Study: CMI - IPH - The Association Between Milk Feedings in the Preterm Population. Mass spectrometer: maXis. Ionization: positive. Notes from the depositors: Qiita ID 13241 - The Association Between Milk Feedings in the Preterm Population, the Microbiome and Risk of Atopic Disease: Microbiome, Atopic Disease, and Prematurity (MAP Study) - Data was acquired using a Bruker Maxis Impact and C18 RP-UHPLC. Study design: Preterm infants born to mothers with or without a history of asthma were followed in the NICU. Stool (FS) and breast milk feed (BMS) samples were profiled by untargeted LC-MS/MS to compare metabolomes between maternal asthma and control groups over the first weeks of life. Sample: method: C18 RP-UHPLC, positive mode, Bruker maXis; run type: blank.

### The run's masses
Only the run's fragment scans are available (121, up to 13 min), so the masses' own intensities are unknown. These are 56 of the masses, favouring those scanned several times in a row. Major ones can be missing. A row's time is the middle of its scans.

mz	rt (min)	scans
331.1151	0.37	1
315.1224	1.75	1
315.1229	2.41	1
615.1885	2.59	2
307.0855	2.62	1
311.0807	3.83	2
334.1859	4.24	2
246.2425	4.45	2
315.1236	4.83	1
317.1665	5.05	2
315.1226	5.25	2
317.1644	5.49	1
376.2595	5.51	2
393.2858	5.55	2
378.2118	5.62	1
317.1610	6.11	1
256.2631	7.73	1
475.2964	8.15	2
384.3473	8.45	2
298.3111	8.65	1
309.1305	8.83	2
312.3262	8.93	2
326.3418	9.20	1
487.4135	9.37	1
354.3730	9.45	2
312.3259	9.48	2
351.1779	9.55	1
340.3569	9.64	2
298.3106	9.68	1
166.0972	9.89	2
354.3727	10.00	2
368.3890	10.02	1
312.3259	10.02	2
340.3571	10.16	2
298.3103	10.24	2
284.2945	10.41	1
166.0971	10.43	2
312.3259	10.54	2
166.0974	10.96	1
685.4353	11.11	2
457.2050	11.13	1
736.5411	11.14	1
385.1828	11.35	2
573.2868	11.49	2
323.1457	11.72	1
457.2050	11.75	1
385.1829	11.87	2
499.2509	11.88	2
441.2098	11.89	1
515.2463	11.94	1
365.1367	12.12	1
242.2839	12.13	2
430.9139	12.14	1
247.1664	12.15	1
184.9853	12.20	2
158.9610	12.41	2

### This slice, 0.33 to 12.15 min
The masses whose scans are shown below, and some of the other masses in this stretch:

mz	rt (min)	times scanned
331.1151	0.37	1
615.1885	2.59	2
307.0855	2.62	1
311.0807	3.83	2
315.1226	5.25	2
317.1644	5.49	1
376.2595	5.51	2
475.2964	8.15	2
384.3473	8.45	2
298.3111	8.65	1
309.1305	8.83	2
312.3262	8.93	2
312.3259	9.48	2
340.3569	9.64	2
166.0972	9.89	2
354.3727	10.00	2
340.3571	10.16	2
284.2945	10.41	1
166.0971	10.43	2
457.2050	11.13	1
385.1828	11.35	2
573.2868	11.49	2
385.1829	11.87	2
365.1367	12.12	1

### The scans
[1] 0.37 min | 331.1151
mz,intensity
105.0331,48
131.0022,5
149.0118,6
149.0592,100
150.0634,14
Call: C16H20NaO6+; most likely C16H20O6 as [M+Na]+. No structure assigned.
Chance of each structure for C16H20O6 [M+Na]+: 2-[2-(2-prop-2-enoyloxyethoxy)ethoxy]ethyl benzoate, C=CC(=O)OCCOCCOCCOC(=O)c1ccccc1, p=0.09 | CCOC(=O)CC1(C2(c3ccccc3)OCCO2)OCCO1, p=0.08 | not listed, p=0.83
Peak assignments: 149.0592 C9H9O2+ | 105.0331 C7H5O+

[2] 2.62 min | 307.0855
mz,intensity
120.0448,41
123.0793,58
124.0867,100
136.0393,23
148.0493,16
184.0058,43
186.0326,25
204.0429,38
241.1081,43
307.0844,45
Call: [M+H]+ of C13H14N4O3S, probably Cc1cc(C)nc(NS(=O)(=O)c2ccc(NC=O)cc2)n1. Class: Benzene and substituted derivatives.
Chance of each structure for C13H14N4O3S [M+H]+: Cc1cc(C)nc(NS(=O)(=O)c2ccc(NC=O)cc2)n1, p=0.72 | not listed, p=0.28
Peak assignments: 307.0844 C13H15N4O3S+ precursor | 241.1081 C13H13N4O+ (loss of H2O2S) | 204.0429 C6H10N3O3S+ | 186.0326 C6H8N3O2S+ from *S(=O)(=O)Nc1nc(C)cc(C)n1 | 184.0058 C7H6NO3S+ from *S(=O)(=O)c1ccc(NC=O)cc1 | 136.0393 C7H6NO2+ | 124.0867 C6H10N3+ from *Nc1nc(C)cc(C)n1 | 120.0448 C7H6NO+ from *c1ccc(NC=O)cc1

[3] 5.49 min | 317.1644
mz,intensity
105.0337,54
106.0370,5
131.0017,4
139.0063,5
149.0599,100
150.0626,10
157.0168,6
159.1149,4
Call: Ranked ion formulas (unconfirmed): C13H25N4O3S+ 0.11.

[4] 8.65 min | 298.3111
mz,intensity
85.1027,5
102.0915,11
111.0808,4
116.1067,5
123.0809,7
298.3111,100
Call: C19H40NO+; most likely C19H39NO as [M+H]+. No structure assigned.
Chance of each structure for C19H39NO [M+H]+: N-methyloctadecanamide, CCCCCCCCCCCCCCCCCC(=O)NC, p=0.11 | N-tetradecylpentanamide, CCCCCCCCCCCCCCNC(=O)CCCC, p=0.05 | Tridemorph, CCCCCCCCCCCCCN1CC(C)OC(C)C1, p=0.04 | not listed, p=0.80
Peak assignments: 298.3111 C19H40NO+ precursor | 116.1067 C6H14NO+ | 111.0808 C7H11O+ | 102.0915 C5H12NO+

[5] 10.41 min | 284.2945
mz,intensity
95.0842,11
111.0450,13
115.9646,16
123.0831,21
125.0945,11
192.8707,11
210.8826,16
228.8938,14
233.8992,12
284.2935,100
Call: Tentative composition C18H38NO+. Much of the strong signal is not assigned to this ion.

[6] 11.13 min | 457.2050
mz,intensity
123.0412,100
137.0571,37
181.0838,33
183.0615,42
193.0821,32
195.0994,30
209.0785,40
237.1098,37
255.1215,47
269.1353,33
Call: Tentative composition C20H34NaO10+. The call may need more than this one scan.
Peak assignments: 269.1353 C12H22NaO5+ | 237.1098 C11H18NaO4+ | 209.0785 C9H14NaO4+ | 195.0994 C9H16NaO3+ | 183.0615 C7H12NaO4+ | 181.0838 C8H14NaO3+ | 137.0571 C6H10NaO2+

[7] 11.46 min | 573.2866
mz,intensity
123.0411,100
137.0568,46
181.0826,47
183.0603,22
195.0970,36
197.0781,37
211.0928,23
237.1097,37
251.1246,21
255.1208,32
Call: No confident match or formula.

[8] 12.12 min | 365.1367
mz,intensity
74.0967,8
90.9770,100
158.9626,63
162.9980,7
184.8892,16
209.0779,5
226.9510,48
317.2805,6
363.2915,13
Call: Tentative composition C20H22NaO5+. A better scan would help confirm this. Much of the strong signal is not assigned to this ion.

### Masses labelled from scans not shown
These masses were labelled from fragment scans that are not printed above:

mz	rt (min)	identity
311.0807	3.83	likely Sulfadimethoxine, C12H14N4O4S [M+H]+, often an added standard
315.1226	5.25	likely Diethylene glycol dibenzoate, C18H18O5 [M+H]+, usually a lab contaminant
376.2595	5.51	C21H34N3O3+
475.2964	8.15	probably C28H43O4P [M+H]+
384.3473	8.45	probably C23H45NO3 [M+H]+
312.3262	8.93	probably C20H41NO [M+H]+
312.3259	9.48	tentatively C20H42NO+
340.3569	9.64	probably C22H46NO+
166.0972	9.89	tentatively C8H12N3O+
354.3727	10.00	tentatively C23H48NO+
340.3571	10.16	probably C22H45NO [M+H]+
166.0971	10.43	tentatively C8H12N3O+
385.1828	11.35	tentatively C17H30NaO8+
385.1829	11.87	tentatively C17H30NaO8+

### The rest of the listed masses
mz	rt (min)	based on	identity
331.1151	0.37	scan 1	probably C16H20O6 [M+Na]+
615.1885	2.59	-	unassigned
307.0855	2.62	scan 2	likely Cc1cc(C)nc(NS(=O)(=O)c2ccc(NC=O)cc2)n1, C13H14N4O3S [M+H]+
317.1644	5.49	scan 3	unassigned
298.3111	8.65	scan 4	probably C19H39NO [M+H]+
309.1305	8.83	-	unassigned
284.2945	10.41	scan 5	tentatively C18H38NO+ (the spectrum may be mixed)
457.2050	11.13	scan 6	tentatively C20H34NaO10+
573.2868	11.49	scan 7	unassigned
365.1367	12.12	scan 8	tentatively C20H22NaO5+ (the spectrum may be mixed)